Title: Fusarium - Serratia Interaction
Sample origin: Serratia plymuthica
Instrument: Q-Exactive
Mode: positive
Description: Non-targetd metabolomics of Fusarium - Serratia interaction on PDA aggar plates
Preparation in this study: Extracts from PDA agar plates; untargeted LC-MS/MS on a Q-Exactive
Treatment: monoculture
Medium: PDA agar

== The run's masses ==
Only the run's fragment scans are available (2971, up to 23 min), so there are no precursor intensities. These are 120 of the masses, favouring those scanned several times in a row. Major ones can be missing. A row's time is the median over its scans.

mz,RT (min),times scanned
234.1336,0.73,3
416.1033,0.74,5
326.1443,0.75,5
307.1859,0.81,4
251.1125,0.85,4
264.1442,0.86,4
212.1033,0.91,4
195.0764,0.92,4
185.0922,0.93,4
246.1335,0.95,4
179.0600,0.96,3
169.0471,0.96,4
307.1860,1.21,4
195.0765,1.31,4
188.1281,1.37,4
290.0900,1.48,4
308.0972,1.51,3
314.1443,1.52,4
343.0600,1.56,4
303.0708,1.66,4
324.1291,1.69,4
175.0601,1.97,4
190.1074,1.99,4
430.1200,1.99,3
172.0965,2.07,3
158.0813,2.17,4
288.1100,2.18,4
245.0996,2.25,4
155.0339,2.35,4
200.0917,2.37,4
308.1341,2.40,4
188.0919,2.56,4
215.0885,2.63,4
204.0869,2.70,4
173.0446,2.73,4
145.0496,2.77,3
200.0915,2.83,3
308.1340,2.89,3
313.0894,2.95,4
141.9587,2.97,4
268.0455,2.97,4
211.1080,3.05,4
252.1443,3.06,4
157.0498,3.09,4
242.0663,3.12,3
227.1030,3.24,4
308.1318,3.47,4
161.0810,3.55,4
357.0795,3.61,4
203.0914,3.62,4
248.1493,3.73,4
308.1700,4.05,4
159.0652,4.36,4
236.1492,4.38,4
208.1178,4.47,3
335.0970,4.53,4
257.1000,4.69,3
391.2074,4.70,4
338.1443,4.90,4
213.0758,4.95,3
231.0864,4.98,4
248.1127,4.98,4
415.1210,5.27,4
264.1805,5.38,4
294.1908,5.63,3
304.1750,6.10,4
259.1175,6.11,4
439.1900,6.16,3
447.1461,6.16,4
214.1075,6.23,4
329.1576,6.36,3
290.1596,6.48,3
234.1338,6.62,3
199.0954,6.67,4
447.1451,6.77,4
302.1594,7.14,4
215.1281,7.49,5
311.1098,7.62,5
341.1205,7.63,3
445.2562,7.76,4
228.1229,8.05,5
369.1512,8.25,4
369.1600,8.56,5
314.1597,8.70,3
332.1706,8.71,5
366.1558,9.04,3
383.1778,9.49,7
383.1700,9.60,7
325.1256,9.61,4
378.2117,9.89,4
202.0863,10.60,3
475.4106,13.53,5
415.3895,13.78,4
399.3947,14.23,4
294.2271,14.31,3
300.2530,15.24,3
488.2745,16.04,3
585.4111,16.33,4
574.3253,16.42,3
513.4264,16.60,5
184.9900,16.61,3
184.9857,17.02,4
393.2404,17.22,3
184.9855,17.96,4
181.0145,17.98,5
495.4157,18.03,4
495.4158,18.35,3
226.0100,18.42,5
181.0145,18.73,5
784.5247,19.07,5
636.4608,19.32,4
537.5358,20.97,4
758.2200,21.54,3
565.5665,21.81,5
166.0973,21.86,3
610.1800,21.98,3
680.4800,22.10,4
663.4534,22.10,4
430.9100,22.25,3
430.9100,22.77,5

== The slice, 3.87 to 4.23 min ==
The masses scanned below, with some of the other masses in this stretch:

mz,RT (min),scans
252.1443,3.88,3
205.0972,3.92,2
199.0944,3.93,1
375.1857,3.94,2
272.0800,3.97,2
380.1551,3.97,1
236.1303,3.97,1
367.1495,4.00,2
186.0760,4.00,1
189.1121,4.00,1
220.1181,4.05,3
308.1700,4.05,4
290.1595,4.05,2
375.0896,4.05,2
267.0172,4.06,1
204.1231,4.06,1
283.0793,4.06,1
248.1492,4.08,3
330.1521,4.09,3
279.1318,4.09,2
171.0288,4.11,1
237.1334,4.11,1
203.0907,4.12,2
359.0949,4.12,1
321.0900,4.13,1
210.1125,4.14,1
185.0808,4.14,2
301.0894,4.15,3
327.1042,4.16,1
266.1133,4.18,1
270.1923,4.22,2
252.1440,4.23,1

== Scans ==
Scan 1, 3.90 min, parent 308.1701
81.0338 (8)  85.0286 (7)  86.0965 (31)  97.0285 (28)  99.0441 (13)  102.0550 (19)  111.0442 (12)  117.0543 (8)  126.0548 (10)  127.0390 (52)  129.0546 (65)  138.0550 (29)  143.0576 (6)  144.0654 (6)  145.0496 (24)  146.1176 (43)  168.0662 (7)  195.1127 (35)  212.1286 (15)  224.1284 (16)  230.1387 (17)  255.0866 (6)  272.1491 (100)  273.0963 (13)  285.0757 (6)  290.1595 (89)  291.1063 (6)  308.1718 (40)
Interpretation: C13H26NO7+; most likely C13H25NO7 as [M+H]+. No structure assigned.
Fragment ions:
  81.0338 C5H5O+
  85.0286 C4H5O2+
  86.0965 C5H12N+
  97.0285 C5H5O2+
  99.0441 C5H7O2+
  102.0550 C4H8NO2+
  111.0442 C6H7O2+
  117.0543 C5H9O3+
  126.0548 C6H8NO2+
  127.0390 C6H7O3+
  129.0546 C6H9O3+
  138.0550 C7H8NO2+
  144.0654 C6H10NO3+
  145.0496 C6H9O4+
  146.1176 C7H16NO2+
  168.0662 C8H10NO3+
  212.1286 C11H18NO3+
  224.1284 C12H18NO3+
  230.1387 C11H20NO4+ (C2H6O3 lost)
  272.1491 C13H22NO5+ (2 H2O lost)
  290.1595 C13H24NO6+ (H2O lost)
  308.1718 C13H26NO7+ precursor

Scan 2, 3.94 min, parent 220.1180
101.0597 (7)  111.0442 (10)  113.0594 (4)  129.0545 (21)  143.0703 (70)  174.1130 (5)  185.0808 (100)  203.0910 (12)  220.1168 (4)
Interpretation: C9H18NO5+; most likely C9H14O5 as [M+NH4]+. No structure assigned.
Fragment ions:
  101.0597 C5H9O2+
  111.0442 C6H7O2+
  113.0594 C6H9O2+
  129.0545 C6H9O3+ (C3H9NO2 lost)
  143.0703 C7H11O3+ (C2H7NO2 lost)
  174.1130 C8H16NO3+ (CH2O2 lost)
  185.0808 C9H13O4+ (H2O + NH3 lost)
  203.0910 C9H15O5+ (NH3 lost)
  220.1168 C9H18NO5+ precursor

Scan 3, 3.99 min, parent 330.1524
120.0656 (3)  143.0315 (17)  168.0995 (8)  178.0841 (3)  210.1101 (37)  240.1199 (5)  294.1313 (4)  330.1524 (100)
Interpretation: Elutes with scan 1, and the two masses fit one molecule, C13H25NO7, as [M+H]+ there and [M+Na]+ here. That would make the ion C13H25NNaO7+.
Fragment ions:
  120.0656 C4H10NO3+
  143.0315 C4H8NaO4+
  168.0995 C7H15NNaO2+
  178.0841 C8H13NNaO2+
  210.1101 C9H17NNaO3+
  240.1199 C10H19NNaO4+ (C3H6O3 lost)
  330.1524 C13H25NNaO7+ precursor

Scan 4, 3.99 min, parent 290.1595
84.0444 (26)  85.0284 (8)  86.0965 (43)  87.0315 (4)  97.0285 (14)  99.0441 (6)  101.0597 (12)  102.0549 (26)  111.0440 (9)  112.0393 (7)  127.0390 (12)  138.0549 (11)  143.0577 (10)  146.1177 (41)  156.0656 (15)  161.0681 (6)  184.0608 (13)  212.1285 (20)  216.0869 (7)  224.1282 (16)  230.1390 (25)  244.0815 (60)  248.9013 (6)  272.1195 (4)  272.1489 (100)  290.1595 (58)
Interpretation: Comes out with scan 1, and the two masses fit one molecule, C13H25NO7, as [M+H]+ there and [M+H-H2O]+ here. So this ion is probably C13H24NO6+.
Fragment ions:
  84.0444 C4H6NO+
  85.0284 C4H5O2+
  86.0965 C5H12N+
  97.0285 C5H5O2+
  99.0441 C5H7O2+
  101.0597 C5H9O2+
  102.0549 C4H8NO2+
  111.0440 C6H7O2+
  112.0393 C5H6NO2+
  127.0390 C6H7O3+
  138.0549 C7H8NO2+
  146.1177 C7H16NO2+
  156.0656 C7H10NO3+
  212.1285 C11H18NO3+ (C2H6O3 lost)
  216.0869 C9H14NO5+ (C4H10O lost)
  224.1282 C12H18NO3+
  230.1390 C11H20NO4+ (C2H4O2 lost)
  272.1489 C13H22NO5+ (H2O lost)
  290.1595 C13H24NO6+ precursor

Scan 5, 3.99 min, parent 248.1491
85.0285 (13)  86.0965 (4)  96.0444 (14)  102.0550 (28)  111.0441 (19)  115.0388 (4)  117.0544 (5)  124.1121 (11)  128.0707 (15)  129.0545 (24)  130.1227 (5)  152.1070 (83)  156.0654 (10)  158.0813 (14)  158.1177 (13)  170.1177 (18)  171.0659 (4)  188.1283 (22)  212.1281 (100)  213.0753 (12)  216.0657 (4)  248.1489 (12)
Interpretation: C11H22NO5+; most likely C11H21NO5 as [M+H]+. No structure assigned.
Fragment ions:
  85.0285 C4H5O2+
  86.0965 C5H12N+
  96.0444 C5H6NO+
  102.0550 C4H8NO2+
  111.0441 C6H7O2+
  115.0388 C5H7O3+
  117.0544 C5H9O3+
  124.1121 C8H14N+
  128.0707 C6H10NO2+
  129.0545 C6H9O3+
  130.1227 C7H16NO+
  152.1070 C9H14NO+
  158.0813 C7H12NO3+ (C4H10O2 lost)
  158.1177 C8H16NO2+ (C3H6O3 lost)
  170.1177 C9H16NO2+ (C2H6O3 lost)
  171.0659 C8H11O4+
  188.1283 C9H18NO3+ (C2H4O2 lost)
  212.1281 C11H18NO3+ (2 H2O lost)
  248.1489 C11H22NO5+ precursor

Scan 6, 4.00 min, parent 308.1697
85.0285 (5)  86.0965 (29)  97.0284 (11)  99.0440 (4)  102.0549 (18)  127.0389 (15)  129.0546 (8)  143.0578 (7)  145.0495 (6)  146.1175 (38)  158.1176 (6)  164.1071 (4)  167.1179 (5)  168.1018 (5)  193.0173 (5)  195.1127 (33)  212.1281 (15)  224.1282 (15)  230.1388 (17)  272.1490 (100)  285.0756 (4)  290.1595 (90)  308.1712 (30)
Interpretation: C13H26NO7+; most likely C13H25NO7 as [M+H]+. No structure assigned. Likely class: Carboxylic acids and derivatives.
Fragment ions:
  85.0285 C4H5O2+
  86.0965 C5H12N+
  97.0284 C5H5O2+
  99.0440 C5H7O2+
  102.0549 C4H8NO2+
  127.0389 C6H7O3+
  129.0546 C6H9O3+
  145.0495 C6H9O4+
  146.1175 C7H16NO2+
  158.1176 C8H16NO2+
  164.1071 C10H14NO+
  168.1018 C9H14NO2+
  212.1281 C11H18NO3+
  224.1282 C12H18NO3+
  230.1388 C11H20NO4+ (C2H6O3 lost)
  272.1490 C13H22NO5+ (2 H2O lost)
  290.1595 C13H24NO6+ (H2O lost)
  308.1712 C13H26NO7+ precursor

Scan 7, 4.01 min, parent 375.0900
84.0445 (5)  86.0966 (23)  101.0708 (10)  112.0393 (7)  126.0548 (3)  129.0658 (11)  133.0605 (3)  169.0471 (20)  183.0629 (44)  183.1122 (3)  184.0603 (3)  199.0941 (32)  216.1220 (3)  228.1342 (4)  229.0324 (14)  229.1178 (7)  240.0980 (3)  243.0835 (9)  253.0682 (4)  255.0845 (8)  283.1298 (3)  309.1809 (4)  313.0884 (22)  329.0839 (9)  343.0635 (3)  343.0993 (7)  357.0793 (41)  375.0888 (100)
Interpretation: Neutral losses: H2O to 357.0793, CH2O2 to 329.0839, C6H10O4 to 229.0324. By mass alone: 129.0658 C5H9N2O2+, 112.0393 C5H6NO2+, 101.0708 C4H9N2O+, 86.0966 C5H12N+, 84.0445 C4H6NO+. Commonly read as 86.0966 (leucine or isoleucine immonium), though other structures fit. Formula candidates: C11H15N6O9+, score 0.31. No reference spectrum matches.

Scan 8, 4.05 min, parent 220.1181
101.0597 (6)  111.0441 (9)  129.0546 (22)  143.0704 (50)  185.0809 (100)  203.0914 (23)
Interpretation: Composition C9H18NO5+; not identified further.
Fragment ions:
  101.0597 C5H9O2+
  111.0441 C6H7O2+
  129.0546 C6H9O3+ (C3H9NO2 lost)
  143.0704 C7H11O3+ (C2H7NO2 lost)
  185.0809 C9H13O4+ (H2O + NH3 lost)
  203.0914 C9H15O5+ (NH3 lost)

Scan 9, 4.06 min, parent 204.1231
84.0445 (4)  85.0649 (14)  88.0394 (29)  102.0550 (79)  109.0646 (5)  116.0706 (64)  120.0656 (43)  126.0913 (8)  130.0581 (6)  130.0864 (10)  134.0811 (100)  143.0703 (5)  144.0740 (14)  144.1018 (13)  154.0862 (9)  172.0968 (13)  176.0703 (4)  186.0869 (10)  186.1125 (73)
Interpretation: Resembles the [M+H]+ spectrum of 3-hydroxypentanoyl homoserine (CCC(O)CC(=O)NC(CCO)C(=O)O, m/z 220.1179); the precursor differs by -O. 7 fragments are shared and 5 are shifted. That gives C9H17NO4 ([M+H]+). The link is tentative.
Fragment ions:
  84.0445 C4H6NO+
  88.0394 C3H6NO2+
  102.0550 C4H8NO2+
  116.0706 C5H10NO2+ (C4H8O2 lost)
  126.0913 C7H12NO+ (C2H6O3 lost)
  130.0864 C6H12NO2+ (C3H6O2 lost)
  134.0811 C5H12NO3+ (C4H6O lost)
  144.1018 C7H14NO2+ (C2H4O2 lost)
  154.0862 C8H12NO2+
  172.0968 C8H14NO3+ (CH4O lost)
  186.1125 C9H16NO3+ (H2O lost)

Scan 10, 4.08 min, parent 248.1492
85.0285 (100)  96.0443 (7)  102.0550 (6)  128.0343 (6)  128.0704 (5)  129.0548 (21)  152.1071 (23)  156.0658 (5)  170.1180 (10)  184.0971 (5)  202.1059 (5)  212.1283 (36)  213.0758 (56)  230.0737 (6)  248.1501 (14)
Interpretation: C11H22NO5+; most likely C11H21NO5 as [M+H]+. No structure assigned.
Fragment ions:
  85.0285 C4H5O2+
  96.0443 C5H6NO+
  102.0550 C4H8NO2+
  128.0343 C5H6NO3+
  128.0704 C6H10NO2+
  129.0548 C6H9O3+
  152.1071 C9H14NO+
  170.1180 C9H16NO2+ (C2H6O3 lost)
  184.0971 C9H14NO3+
  212.1283 C11H18NO3+ (2 H2O lost)
  248.1501 C11H22NO5+ precursor

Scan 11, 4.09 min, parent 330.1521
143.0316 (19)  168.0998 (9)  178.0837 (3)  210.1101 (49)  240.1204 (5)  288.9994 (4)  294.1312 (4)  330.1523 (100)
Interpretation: Comes out with scan 1, and the two masses fit one molecule, C13H25NO7, as [M+H]+ there and [M+Na]+ here. That would make the ion C13H25NNaO7+.
Fragment ions:
  143.0316 C4H8NaO4+
  168.0998 C7H15NNaO2+
  178.0837 C8H13NNaO2+
  210.1101 C9H17NNaO3+
  240.1204 C10H19NNaO4+ (C3H6O3 lost)
  330.1523 C13H25NNaO7+ precursor

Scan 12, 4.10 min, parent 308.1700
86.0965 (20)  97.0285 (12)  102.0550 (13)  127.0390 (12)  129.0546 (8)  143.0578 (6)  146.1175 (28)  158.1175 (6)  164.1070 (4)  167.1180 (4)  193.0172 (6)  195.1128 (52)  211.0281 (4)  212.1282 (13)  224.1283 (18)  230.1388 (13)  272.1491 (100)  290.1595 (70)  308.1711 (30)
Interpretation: C13H26NO7+; most likely C13H25NO7 as [M+H]+. No structure assigned. Likely class: Carboxylic acids and derivatives.
Fragment ions:
  86.0965 C5H12N+
  97.0285 C5H5O2+
  102.0550 C4H8NO2+
  127.0390 C6H7O3+
  129.0546 C6H9O3+
  146.1175 C7H16NO2+
  158.1175 C8H16NO2+
  164.1070 C10H14NO+
  212.1282 C11H18NO3+
  224.1283 C12H18NO3+
  230.1388 C11H20NO4+ (C2H6O3 lost)
  272.1491 C13H22NO5+ (2 H2O lost)
  290.1595 C13H24NO6+ (H2O lost)
  308.1711 C13H26NO7+ precursor

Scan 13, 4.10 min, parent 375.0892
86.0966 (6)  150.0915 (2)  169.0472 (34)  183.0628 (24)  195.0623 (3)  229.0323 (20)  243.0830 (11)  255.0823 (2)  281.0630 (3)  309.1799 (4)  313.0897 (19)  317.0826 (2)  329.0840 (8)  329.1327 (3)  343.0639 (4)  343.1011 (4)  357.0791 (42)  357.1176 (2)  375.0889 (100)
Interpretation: Neutral losses: H2O to 357.0791, CH2O2 to 329.0840, C6H10O4 to 229.0323. By mass alone: 86.0966 C5H12N+. No formula scored well. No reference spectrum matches.

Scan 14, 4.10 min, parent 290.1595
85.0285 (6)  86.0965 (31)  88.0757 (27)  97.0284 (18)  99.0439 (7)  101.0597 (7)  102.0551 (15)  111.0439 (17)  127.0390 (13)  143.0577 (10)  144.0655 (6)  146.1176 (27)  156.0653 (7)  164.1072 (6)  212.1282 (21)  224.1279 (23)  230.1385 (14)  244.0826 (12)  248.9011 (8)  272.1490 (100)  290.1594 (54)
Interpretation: Appears at about the same time as scan 1, and together they fit one molecule, C13H25NO7, as [M+H]+ there and [M+H-H2O]+ here. So this ion is probably C13H24NO6+.
Fragment ions:
  85.0285 C4H5O2+
  86.0965 C5H12N+
  88.0757 C4H10NO+
  97.0284 C5H5O2+
  99.0439 C5H7O2+
  101.0597 C5H9O2+
  102.0551 C4H8NO2+
  111.0439 C6H7O2+
  127.0390 C6H7O3+
  144.0655 C6H10NO3+
  146.1176 C7H16NO2+
  156.0653 C7H10NO3+
  164.1072 C10H14NO+
  212.1282 C11H18NO3+ (C2H6O3 lost)
  224.1279 C12H18NO3+
  230.1385 C11H20NO4+ (C2H4O2 lost)
  272.1490 C13H22NO5+ (H2O lost)
  290.1594 C13H24NO6+ precursor

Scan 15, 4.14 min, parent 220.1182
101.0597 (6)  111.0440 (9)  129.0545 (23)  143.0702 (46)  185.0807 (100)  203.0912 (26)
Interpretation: Composition C9H18NO5+; not identified further.
Fragment ions:
  101.0597 C5H9O2+
  111.0440 C6H7O2+
  129.0545 C6H9O3+ (C3H9NO2 lost)
  143.0702 C7H11O3+ (C2H7NO2 lost)
  185.0807 C9H13O4+ (H2O + NH3 lost)
  203.0912 C9H15O5+ (NH3 lost)

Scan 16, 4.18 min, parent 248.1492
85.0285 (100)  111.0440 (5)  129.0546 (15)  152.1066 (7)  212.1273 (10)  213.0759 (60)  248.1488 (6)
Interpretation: C11H22NO5+; most likely C11H21NO5 as [M+H]+. No structure assigned.
Fragment ions:
  85.0285 C4H5O2+
  111.0440 C6H7O2+
  129.0546 C6H9O3+
  152.1066 C9H14NO+
  212.1273 C11H18NO3+ (2 H2O lost)
  248.1488 C11H22NO5+ precursor

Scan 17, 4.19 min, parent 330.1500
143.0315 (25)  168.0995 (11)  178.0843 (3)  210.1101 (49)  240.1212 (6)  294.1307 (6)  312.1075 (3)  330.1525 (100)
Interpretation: This mass peaks at the same time as that of scan 1, and together they fit one molecule, C13H25NO7, as [M+H]+ there and [M+Na]+ here. The ion is then C13H25NNaO7+.
Fragment ions:
  143.0315 C4H8NaO4+
  168.0995 C7H15NNaO2+
  178.0843 C8H13NNaO2+
  210.1101 C9H17NNaO3+
  240.1212 C10H19NNaO4+ (C3H6O3 lost)
  330.1525 C13H25NNaO7+ precursor

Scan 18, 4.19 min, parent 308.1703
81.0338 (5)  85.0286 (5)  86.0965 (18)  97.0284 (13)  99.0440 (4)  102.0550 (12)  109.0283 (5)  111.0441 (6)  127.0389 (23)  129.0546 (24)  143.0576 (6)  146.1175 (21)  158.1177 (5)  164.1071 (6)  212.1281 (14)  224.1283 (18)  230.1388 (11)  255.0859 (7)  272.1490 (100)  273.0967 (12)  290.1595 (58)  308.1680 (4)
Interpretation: C13H26NO7+; most likely C13H25NO7 as [M+H]+. No structure assigned. Likely class: Carboxylic acids and derivatives.
Fragment ions:
  81.0338 C5H5O+
  85.0286 C4H5O2+
  86.0965 C5H12N+
  97.0284 C5H5O2+
  99.0440 C5H7O2+
  102.0550 C4H8NO2+
  109.0283 C6H5O2+
  111.0441 C6H7O2+
  127.0389 C6H7O3+
  129.0546 C6H9O3+
  146.1175 C7H16NO2+
  158.1177 C8H16NO2+
  164.1071 C10H14NO+
  212.1281 C11H18NO3+
  224.1283 C12H18NO3+
  230.1388 C11H20NO4+ (C2H6O3 lost)
  272.1490 C13H22NO5+ (2 H2O lost)
  290.1595 C13H24NO6+ (H2O lost)
  308.1680 C13H26NO7+ precursor

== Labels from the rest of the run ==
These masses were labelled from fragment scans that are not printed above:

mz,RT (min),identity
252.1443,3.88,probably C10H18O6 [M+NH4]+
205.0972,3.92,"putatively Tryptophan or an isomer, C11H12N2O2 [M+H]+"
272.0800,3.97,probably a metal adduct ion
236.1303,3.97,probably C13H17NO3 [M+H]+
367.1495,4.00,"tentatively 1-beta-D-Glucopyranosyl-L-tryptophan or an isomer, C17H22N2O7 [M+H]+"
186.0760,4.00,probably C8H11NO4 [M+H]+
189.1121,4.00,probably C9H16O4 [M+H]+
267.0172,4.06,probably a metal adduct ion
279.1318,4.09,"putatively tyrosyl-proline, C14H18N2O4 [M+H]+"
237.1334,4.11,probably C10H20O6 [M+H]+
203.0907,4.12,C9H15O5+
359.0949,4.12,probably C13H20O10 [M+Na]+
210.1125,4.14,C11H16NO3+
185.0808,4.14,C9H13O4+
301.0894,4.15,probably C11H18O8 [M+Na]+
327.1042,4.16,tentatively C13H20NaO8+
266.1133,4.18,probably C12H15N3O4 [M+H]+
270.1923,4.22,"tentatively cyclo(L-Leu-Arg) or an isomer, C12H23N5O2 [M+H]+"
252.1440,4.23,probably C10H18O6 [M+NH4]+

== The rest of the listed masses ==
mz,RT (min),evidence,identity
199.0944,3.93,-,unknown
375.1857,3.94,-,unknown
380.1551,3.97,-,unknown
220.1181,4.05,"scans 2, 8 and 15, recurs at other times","probably C9H14O5 [M+NH4]+ (perhaps background, or a peak's tail)"
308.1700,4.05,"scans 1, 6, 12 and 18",probably C13H25NO7 [M+H]+
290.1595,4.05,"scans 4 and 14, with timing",probably [M+H-H2O]+ of the molecule that gives 308.1700 (C13H25NO7)
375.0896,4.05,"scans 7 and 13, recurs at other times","unknown (perhaps background, or a peak's tail)"
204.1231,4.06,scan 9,probably C9H17NO4 [M+H]+
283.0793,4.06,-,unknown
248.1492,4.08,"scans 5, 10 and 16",probably C11H21NO5 [M+H]+
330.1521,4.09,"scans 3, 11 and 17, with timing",probably [M+Na]+ of the molecule that gives 308.1700 (C13H25NO7)
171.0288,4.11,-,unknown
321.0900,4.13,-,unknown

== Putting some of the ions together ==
- At 4.05 min, 3 masses probably come from one molecule, C13H25NO7: 308.1700 [M+H]+, 330.1521 [M+Na]+ and 290.1595 [M+H-H2O]+.